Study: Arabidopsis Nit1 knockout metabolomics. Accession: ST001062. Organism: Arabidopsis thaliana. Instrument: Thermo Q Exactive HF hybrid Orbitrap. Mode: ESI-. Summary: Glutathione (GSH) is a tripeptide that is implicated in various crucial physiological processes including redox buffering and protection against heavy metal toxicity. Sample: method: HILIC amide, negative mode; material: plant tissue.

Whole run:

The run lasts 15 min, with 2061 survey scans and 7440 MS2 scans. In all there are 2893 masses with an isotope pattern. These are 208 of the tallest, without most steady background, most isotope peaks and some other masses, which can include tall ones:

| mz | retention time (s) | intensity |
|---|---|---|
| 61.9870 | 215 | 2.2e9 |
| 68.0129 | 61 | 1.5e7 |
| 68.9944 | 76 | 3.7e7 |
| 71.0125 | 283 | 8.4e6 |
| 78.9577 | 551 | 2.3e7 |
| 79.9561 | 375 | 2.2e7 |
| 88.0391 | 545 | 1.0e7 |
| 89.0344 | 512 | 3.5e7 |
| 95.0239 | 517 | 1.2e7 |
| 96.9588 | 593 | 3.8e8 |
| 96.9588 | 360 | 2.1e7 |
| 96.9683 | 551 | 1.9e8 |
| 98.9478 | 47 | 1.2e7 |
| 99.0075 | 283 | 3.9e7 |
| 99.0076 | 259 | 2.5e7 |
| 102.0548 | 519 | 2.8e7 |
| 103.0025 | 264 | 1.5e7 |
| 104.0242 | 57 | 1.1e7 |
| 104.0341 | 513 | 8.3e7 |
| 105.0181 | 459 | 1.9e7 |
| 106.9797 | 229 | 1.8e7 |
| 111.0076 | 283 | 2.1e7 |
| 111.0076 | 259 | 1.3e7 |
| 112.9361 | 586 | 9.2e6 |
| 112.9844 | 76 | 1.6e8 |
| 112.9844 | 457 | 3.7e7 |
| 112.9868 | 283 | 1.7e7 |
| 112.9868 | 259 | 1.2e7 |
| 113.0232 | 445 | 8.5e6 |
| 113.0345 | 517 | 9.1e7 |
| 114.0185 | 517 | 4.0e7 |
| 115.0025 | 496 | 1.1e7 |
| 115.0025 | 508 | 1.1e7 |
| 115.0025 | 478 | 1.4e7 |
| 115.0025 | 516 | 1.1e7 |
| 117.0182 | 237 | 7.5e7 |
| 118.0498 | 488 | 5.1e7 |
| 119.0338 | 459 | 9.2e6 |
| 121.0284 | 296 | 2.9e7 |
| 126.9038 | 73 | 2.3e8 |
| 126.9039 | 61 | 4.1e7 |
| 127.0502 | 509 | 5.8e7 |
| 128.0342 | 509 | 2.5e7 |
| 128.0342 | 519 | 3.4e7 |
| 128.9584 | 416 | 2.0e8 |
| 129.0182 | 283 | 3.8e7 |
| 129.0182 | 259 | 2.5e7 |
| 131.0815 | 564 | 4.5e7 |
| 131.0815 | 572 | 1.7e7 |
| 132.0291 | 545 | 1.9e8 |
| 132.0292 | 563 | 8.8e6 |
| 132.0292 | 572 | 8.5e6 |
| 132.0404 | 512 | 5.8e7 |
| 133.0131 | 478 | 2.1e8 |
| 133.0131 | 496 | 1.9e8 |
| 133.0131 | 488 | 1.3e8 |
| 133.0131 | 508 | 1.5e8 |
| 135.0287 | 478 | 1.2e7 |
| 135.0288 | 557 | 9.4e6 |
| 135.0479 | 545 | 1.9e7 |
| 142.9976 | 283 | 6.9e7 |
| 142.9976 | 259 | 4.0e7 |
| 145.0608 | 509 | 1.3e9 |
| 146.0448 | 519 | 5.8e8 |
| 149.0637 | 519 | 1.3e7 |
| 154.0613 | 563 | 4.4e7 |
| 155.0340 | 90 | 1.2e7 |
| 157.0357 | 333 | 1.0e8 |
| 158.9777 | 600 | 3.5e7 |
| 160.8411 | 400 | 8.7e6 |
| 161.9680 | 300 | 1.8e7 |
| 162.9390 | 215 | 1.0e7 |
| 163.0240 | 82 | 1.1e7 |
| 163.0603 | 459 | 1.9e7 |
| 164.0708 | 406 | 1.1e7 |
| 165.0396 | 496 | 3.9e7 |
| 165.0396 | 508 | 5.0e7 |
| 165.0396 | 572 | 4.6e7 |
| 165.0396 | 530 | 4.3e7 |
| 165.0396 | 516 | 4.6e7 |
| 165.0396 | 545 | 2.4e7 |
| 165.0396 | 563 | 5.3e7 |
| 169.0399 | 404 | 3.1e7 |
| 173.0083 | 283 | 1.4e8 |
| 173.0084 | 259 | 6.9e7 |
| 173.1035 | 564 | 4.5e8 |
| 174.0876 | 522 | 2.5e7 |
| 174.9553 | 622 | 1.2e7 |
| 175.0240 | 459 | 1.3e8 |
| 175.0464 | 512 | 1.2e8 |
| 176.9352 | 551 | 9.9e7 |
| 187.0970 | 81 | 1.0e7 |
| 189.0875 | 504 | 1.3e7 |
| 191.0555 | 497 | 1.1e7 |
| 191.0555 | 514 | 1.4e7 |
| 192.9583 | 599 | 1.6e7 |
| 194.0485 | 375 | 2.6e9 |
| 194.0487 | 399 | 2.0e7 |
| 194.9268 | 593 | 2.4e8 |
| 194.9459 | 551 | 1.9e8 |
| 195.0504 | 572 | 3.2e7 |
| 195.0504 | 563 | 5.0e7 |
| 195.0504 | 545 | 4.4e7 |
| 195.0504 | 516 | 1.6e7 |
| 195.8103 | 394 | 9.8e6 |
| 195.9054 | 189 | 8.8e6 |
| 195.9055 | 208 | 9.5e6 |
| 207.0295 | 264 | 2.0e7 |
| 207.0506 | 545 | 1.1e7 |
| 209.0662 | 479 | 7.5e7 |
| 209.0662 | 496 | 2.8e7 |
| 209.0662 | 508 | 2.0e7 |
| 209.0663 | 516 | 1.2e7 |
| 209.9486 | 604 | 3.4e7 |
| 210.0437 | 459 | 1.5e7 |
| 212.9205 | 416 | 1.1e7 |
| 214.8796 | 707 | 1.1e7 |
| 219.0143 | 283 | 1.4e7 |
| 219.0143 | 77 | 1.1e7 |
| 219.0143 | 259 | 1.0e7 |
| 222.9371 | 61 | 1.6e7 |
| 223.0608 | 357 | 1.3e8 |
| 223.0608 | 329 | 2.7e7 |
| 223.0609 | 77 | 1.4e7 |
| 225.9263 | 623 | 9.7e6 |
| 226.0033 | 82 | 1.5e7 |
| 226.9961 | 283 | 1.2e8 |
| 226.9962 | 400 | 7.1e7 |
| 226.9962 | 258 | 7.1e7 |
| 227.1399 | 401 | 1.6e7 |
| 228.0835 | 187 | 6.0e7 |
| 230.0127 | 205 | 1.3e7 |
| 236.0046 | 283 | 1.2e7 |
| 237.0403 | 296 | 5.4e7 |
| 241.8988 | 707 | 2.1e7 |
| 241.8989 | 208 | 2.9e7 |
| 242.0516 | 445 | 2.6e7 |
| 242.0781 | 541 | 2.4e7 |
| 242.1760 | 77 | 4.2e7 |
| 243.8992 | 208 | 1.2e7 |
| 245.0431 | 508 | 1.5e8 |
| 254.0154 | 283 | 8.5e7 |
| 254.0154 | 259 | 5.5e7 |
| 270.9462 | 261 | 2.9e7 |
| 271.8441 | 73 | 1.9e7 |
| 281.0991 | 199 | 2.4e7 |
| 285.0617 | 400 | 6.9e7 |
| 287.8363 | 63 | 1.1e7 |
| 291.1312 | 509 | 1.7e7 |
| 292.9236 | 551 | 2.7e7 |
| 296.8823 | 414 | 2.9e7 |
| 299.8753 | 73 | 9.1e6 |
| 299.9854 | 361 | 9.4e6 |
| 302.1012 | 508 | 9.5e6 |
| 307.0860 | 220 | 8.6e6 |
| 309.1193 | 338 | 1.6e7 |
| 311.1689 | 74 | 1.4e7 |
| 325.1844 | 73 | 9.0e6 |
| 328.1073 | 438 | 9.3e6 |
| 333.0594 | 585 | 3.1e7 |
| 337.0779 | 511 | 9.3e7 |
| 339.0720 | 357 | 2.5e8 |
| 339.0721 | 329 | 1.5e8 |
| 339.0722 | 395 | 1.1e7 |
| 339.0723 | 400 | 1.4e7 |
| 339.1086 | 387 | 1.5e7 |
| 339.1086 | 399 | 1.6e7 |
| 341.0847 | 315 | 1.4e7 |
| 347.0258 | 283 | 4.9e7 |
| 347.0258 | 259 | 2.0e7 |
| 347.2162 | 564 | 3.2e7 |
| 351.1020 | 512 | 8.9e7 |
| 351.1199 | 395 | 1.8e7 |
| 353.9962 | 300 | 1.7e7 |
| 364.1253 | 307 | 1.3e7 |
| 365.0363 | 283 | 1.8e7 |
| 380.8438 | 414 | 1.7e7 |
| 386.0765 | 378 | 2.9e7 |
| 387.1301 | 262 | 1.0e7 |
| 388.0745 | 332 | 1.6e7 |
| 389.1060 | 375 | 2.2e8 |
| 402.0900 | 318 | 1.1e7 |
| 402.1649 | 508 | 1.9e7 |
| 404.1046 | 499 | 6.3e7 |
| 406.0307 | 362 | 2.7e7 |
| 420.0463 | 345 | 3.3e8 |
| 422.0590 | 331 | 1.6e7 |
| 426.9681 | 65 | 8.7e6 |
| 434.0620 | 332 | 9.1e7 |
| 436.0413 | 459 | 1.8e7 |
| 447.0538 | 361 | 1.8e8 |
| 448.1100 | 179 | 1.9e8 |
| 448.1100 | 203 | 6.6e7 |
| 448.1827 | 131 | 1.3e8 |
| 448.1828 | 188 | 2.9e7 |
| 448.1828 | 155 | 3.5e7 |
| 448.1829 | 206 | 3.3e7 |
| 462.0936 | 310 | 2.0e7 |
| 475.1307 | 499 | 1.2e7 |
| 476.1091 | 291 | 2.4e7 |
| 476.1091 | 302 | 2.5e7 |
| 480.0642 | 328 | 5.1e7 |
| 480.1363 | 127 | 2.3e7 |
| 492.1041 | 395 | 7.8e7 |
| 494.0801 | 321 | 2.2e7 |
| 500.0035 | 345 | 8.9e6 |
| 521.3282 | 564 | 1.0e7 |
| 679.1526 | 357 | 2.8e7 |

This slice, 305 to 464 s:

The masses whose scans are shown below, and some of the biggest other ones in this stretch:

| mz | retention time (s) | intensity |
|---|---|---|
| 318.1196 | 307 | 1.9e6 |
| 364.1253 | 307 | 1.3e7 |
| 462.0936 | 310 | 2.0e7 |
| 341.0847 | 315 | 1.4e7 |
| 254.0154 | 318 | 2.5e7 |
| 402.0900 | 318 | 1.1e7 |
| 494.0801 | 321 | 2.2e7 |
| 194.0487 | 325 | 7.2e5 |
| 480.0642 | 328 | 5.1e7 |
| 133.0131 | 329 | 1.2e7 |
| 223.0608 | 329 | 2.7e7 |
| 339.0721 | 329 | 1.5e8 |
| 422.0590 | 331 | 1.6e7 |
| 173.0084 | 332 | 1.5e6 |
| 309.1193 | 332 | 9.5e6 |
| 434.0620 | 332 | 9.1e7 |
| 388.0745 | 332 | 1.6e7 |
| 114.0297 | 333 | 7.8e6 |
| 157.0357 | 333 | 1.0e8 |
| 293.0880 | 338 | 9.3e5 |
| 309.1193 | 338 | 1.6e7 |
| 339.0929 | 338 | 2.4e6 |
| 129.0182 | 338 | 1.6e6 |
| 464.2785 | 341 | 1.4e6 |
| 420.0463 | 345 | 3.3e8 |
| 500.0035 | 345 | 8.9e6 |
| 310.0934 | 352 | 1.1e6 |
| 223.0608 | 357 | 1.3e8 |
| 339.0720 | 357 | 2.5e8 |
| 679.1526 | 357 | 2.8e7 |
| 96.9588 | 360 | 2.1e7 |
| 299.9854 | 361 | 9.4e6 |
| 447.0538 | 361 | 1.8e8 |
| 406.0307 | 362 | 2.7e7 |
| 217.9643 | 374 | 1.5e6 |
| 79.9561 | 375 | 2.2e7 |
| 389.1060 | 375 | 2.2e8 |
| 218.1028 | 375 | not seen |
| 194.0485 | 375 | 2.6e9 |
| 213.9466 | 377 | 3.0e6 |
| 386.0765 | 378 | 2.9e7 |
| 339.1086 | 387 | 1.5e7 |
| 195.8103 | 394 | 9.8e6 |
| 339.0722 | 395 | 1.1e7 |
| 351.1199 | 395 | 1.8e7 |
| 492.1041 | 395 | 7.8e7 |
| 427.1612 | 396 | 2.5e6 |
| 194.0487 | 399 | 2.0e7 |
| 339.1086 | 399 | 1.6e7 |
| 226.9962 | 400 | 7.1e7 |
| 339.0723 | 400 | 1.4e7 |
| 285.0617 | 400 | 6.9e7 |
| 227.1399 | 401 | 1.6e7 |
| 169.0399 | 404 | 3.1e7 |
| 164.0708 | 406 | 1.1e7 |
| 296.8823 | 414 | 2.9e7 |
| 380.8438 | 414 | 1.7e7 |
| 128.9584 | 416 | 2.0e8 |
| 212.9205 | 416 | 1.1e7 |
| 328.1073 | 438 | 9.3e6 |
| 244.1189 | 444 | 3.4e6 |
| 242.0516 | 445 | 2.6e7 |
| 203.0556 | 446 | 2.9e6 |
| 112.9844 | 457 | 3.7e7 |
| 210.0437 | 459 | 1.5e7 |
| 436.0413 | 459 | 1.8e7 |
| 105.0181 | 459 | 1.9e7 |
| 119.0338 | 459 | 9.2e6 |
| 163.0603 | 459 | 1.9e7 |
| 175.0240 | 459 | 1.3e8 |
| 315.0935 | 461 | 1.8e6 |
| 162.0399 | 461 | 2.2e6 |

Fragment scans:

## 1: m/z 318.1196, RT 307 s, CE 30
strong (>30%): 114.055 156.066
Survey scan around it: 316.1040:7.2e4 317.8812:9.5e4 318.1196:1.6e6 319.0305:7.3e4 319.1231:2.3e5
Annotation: Likely formula C13H21NO8 ([M-H]-, ion C13H20NO8-).
Ranked candidates for C13H21NO8 [M-H]-: CC(=O)N1CCCC1C(=O)OC1OC(CO)C(O)C(O)C1O (in silico) (14%); other (86%)

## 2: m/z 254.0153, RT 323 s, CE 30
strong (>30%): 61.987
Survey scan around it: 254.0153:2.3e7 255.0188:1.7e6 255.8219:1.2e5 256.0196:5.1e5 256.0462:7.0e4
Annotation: Reads as inorganic or metal-containing ion.

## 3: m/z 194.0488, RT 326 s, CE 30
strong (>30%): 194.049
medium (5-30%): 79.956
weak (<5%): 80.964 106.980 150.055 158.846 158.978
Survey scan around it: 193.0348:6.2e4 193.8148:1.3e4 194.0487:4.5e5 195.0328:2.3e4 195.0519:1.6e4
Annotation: Assigned ions: 106.980 C2H3O3S-, 80.964 HO3S-. Likely MES, O=S(=O)(O)CCN1CCOCC1 (C6H13NO4S, [M-H]-).
Ranked candidates for C6H13NO4S [M-H]-: MES, O=S(=O)(O)CCN1CCOCC1 (89%); other (11%)

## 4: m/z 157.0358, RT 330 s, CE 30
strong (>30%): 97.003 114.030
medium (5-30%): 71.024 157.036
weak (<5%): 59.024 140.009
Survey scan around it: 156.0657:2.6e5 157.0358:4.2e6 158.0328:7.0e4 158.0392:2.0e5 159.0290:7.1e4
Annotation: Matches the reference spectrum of Allantoin. Formula C4H6N4O3, ion [M-H]-, structure N=C(O)NC1N=C(O)N=C1O. Alternative with the same formula: allantonin (NC(=O)Nc1[nH]c(=O)[nH]c1O). Belongs to Azoles.

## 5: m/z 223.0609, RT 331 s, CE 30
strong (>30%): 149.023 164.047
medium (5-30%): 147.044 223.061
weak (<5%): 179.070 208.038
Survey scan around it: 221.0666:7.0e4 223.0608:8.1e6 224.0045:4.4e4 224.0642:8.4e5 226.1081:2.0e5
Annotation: Composition C11H11O5-; not identified further. Class: Cinnamic acids and derivatives.

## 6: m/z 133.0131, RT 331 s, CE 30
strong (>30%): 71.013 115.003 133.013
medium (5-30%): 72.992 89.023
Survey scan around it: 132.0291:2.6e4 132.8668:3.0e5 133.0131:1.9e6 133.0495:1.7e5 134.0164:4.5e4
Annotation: Assigned product ions: 115.003 C4H3O4-, 89.023 C3H5O3-, 72.992 C2HO3-, 71.013 C3H3O2-. Composition C4H5O5-; not identified further.

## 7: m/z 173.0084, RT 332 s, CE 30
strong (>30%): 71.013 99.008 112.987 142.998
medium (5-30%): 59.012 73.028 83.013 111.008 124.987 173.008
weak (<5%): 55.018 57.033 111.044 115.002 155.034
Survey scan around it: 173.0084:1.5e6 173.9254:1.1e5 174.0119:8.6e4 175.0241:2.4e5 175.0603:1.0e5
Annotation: Neutral formula C6H6O6 ([M-H]-); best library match Dehydroascorbic acid, SMILES O=C1OC(C(O)CO)C(=O)C1=O. Belongs to Organoheterocyclic compounds > Lactones.

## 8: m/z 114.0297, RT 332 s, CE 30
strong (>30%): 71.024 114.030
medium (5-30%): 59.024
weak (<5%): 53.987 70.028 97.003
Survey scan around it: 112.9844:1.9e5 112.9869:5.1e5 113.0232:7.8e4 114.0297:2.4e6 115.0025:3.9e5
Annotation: Elutes with scan 4, which has this ion among its fragments, so it may be a piece broken off in the ion source. Without that clue: Likely formula C3H5N3O2 ([M-H]-, ion C3H4N3O2-).
Ranked candidates for C3H5N3O2 [M-H]-: 1-Aminohydantoin, NN1CC(=O)NC1=O (32%); other (68%)

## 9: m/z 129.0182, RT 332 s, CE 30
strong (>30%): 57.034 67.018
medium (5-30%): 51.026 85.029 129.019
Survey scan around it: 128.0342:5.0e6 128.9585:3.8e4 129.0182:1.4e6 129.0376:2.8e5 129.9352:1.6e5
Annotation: Fragments: 85.029 C4H5O2-, 67.018 C4H3O-, 57.034 C3H5O-. Composition C5H5O4-; not identified further.

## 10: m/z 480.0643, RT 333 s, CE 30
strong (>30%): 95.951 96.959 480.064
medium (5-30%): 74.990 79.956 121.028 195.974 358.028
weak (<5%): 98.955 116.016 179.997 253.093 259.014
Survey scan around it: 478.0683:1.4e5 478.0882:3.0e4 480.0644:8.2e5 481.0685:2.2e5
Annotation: Level 2: Glucomalcomiin | C17H23NO11S2 | [M-H]- | O=C(OCCCC(=NOS(=O)(=O)O)SC1OC(CO)C(O)C(O)C1O)c1ccccc1. Belongs to Organic oxygen compounds > Organooxygen compounds.

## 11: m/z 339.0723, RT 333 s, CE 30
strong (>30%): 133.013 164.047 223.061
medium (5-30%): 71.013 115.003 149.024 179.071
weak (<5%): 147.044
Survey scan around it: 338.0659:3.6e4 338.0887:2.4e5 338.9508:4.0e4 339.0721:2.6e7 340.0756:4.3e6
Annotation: Composition C15H15O9-; not identified further. Class: Cinnamic acids and derivatives.

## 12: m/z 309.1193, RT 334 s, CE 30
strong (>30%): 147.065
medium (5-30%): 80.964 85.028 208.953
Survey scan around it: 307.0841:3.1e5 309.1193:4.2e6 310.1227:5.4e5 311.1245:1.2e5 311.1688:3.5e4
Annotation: Composition C12H21O9-; not identified further.

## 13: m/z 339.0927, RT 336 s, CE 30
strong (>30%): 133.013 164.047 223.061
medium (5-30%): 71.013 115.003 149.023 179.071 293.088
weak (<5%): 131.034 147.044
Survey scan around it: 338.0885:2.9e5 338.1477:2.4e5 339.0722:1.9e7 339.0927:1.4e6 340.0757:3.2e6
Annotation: Composition C12H19O11-; not identified further. Class: Organooxygen compounds. Another ion of the same compound would help confirm this.

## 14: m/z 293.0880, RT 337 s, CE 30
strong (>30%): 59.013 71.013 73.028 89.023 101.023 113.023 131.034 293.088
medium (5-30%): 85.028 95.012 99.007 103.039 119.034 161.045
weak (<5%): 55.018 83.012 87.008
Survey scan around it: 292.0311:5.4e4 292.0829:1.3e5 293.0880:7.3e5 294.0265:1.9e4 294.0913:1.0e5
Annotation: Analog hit: Dihydrocatalpol | OCC1OC(OC2OCCC3C(O)C4OC4(CO)C23)C(O)C(O)C1O | [M-H]- | delta -70.0419 | -C4H6O. Likely C11H18O9, observed as [M-H]-. Treat the relationship as a lead only.

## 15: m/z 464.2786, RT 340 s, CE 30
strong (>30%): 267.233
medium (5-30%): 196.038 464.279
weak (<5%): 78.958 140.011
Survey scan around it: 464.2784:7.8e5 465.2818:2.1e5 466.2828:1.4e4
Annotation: LPE 17:1, C22H44NO7P, [M-H]- (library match). Compound class: lysophosphatidylethanolamine.

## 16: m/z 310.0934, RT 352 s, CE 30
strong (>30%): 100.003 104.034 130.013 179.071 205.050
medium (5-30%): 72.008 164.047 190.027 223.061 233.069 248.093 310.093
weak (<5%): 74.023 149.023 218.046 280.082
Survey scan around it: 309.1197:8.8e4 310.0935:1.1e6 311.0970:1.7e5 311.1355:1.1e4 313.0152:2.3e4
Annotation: Fragments: 179.071 C10H11O3-, 130.013 C4H4NO4-, 104.034 C3H6NO3-, 100.003 C3H2NO3-, 74.023 C2H4NO2-, 72.008 C2H2NO2-. Composition C14H16NO7-; not identified further. Class: Carboxylic acids and derivatives.

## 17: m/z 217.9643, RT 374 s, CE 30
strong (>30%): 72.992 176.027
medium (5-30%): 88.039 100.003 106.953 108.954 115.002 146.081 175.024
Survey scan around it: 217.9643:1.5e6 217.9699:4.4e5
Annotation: No annotation.

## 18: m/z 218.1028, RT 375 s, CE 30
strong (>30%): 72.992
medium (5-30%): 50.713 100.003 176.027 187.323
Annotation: Likely formula C9H17NO5 ([M-H]-, ion C9H16NO5-). Class: Carboxylic acids and derivatives.

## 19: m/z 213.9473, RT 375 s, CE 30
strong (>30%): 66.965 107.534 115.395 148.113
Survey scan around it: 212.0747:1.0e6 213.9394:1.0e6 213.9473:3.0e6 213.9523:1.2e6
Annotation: Reads as inorganic or metal-containing ion. This scan alone may not settle the call.

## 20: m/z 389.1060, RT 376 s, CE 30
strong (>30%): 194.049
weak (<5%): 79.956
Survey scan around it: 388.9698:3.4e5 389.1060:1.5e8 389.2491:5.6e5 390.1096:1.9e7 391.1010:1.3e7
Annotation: Ion formula probably C12H25N2O8S2-.

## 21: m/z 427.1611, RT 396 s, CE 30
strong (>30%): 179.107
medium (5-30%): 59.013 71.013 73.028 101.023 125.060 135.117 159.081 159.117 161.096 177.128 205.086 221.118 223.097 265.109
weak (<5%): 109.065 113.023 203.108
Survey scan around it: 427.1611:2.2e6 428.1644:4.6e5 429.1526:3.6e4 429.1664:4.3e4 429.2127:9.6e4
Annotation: Assigned product ions: 179.107 C11H15O2-, 177.128 C12H17O-, 161.096 C11H13O-, 135.117 C10H15-, 73.028 C3H5O2-, 59.013 C2H3O2-. Likely formula C20H28O10 ([M-H]-, ion C20H27O10-).

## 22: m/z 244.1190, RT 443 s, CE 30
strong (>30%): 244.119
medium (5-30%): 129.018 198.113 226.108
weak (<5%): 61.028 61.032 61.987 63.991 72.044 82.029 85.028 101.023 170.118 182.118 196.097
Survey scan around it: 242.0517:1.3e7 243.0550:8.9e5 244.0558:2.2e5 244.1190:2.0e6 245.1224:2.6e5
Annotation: Mass differences fit C2H2O3 to 170.118. Fragments with one fitting formula: 170.118 C9H16NO2-, 85.028 C4H5O2-.

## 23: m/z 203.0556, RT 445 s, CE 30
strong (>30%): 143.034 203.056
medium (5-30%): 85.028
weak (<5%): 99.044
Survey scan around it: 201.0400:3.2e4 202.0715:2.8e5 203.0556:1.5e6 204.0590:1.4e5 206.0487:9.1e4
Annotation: Fragments: 143.034 C6H7O4-, 85.028 C4H5O2-. Ion formula probably C8H11O6-.

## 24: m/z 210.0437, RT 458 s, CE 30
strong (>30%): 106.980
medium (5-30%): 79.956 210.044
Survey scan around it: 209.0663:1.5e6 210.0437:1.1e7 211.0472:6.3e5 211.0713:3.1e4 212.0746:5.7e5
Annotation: Ion formula probably C6H12NO5S-. Class: Organic sulfonic acids and derivatives.

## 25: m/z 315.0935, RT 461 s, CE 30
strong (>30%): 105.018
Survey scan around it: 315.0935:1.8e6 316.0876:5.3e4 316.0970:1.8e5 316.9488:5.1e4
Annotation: Composition C10H19O11-; not identified further.

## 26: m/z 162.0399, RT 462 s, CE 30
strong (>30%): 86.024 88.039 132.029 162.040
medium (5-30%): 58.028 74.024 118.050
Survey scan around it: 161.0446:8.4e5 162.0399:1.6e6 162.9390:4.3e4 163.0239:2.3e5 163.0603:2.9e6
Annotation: Assigned ions: 132.029 C4H6NO4-, 118.050 C4H8NO3-, 88.039 C3H6NO2-, 86.024 C3H4NO2-. Likely formula C5H9NO5 ([M-H]-, ion C5H8NO5-). Class: Carboxylic acids and derivatives.
Ranked candidates for C5H9NO5 [M-H]-: 2-(2,3-dihydroxypropanoylamino)acetic acid, O=C(O)CNC(=O)C(O)CO (in silico) (20%); other (80%)

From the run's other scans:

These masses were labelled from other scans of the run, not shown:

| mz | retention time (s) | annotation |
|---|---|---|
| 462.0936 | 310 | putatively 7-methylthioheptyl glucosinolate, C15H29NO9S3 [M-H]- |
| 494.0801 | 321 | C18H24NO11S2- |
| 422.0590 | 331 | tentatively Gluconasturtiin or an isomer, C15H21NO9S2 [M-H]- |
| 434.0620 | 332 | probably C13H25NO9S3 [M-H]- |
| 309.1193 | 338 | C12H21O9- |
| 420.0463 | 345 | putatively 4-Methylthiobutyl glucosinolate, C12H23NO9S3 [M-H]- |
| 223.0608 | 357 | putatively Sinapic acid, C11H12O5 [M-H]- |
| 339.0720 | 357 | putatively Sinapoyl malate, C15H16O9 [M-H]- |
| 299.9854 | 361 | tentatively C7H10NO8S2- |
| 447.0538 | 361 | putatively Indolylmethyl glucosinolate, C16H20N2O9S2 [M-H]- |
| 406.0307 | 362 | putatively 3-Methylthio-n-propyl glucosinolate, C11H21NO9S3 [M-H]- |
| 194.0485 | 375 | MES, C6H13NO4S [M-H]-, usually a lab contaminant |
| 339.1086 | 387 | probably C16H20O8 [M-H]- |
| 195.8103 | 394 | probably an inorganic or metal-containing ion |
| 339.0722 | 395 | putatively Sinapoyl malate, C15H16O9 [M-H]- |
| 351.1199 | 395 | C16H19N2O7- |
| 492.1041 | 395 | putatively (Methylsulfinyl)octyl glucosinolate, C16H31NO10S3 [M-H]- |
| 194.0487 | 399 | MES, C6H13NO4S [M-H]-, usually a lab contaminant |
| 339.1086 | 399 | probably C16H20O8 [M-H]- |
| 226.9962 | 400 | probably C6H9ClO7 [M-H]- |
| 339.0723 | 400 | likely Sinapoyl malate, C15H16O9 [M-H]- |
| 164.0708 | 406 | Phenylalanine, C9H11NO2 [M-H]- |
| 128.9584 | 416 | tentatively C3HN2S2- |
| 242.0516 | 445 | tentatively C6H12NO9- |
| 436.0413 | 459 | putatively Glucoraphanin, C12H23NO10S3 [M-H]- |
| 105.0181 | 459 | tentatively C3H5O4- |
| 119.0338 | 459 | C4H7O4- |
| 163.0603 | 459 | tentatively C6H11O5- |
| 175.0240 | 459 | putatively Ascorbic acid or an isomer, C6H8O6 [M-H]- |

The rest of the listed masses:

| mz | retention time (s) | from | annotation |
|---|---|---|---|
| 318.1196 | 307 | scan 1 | probably C13H21NO8 [M-H]- |
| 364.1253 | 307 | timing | probably [M+HCOO]- of the molecule that gives 318.1196 (C13H21NO8) |
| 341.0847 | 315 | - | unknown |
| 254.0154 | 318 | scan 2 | probably an inorganic or metal-containing ion |
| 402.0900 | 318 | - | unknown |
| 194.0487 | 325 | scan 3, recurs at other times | likely MES, C6H13NO4S [M-H]-, usually a lab contaminant (perhaps background, or a peak's tail) |
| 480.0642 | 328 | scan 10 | putatively Glucomalcomiin, C17H23NO11S2 [M-H]- |
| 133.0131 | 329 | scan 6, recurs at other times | C4H5O5- (perhaps background, or a peak's tail) |
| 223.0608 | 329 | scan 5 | C11H11O5- |
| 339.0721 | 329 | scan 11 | C15H15O9- |
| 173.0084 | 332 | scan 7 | putatively Dehydroascorbic acid, C6H6O6 [M-H]- |
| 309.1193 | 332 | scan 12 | C12H21O9- |
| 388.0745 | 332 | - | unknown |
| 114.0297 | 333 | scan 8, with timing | C3H4N3O2-, probably an in-source fragment of the molecule that gives 157.0357 (putatively Allantoin or an isomer) |
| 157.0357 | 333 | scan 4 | putatively Allantoin or an isomer, C4H6N4O3 [M-H]- |
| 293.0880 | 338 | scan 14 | probably C11H18O9 [M-H]- |
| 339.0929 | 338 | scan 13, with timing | probably [M+HCOO]- of the molecule that gives 293.0880 (C11H18O9) |
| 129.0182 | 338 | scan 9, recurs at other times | C5H5O4- (perhaps background, or a peak's tail) |
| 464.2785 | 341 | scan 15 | putatively LPE 17:1, C22H44NO7P [M-H]-, often an added standard |
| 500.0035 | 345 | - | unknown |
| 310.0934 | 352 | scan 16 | C14H16NO7- |
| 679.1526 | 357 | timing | probably [2M-H]- of the molecule that gives 339.0720 (putatively Sinapoyl malate) |
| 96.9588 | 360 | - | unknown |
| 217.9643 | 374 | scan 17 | unknown |
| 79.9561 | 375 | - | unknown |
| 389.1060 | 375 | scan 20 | tentatively C12H25N2O8S2- |
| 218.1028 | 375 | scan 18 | probably C9H17NO5 [M-H]- (not in the survey scan, so doubtful) |
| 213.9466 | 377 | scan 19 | probably an inorganic or metal-containing ion |
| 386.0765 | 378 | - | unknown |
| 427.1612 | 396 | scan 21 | probably C20H28O10 [M-H]- |
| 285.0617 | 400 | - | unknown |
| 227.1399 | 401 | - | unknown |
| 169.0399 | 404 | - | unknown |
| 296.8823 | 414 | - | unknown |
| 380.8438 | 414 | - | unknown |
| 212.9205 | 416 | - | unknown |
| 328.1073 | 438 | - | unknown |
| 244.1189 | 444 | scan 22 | unknown |
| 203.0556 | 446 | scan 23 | tentatively C8H11O6- |
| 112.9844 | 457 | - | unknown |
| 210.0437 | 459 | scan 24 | tentatively C6H12NO5S- |
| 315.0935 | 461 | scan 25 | C10H19O11- |
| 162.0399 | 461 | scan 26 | probably C5H9NO5 [M-H]- |

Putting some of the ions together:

- At 307 s, 2 masses probably come from one molecule, C13H21NO8: 318.1196 [M-H]- and 364.1253 [M+HCOO]-.
- At 333 s, 2 masses probably come from one molecule, putatively Allantoin or an isomer (C4H6N4O3): 157.0357 [M-H]- and 114.0297 fragment.
- At 338 s, 2 masses probably come from one molecule, C11H18O9: 293.0880 [M-H]- and 339.0929 [M+HCOO]-.
- At 357 s, 2 masses probably come from one molecule, putatively Sinapoyl malate (C15H16O9): 339.0720 [M-H]- and 679.1526 [2M-H]-.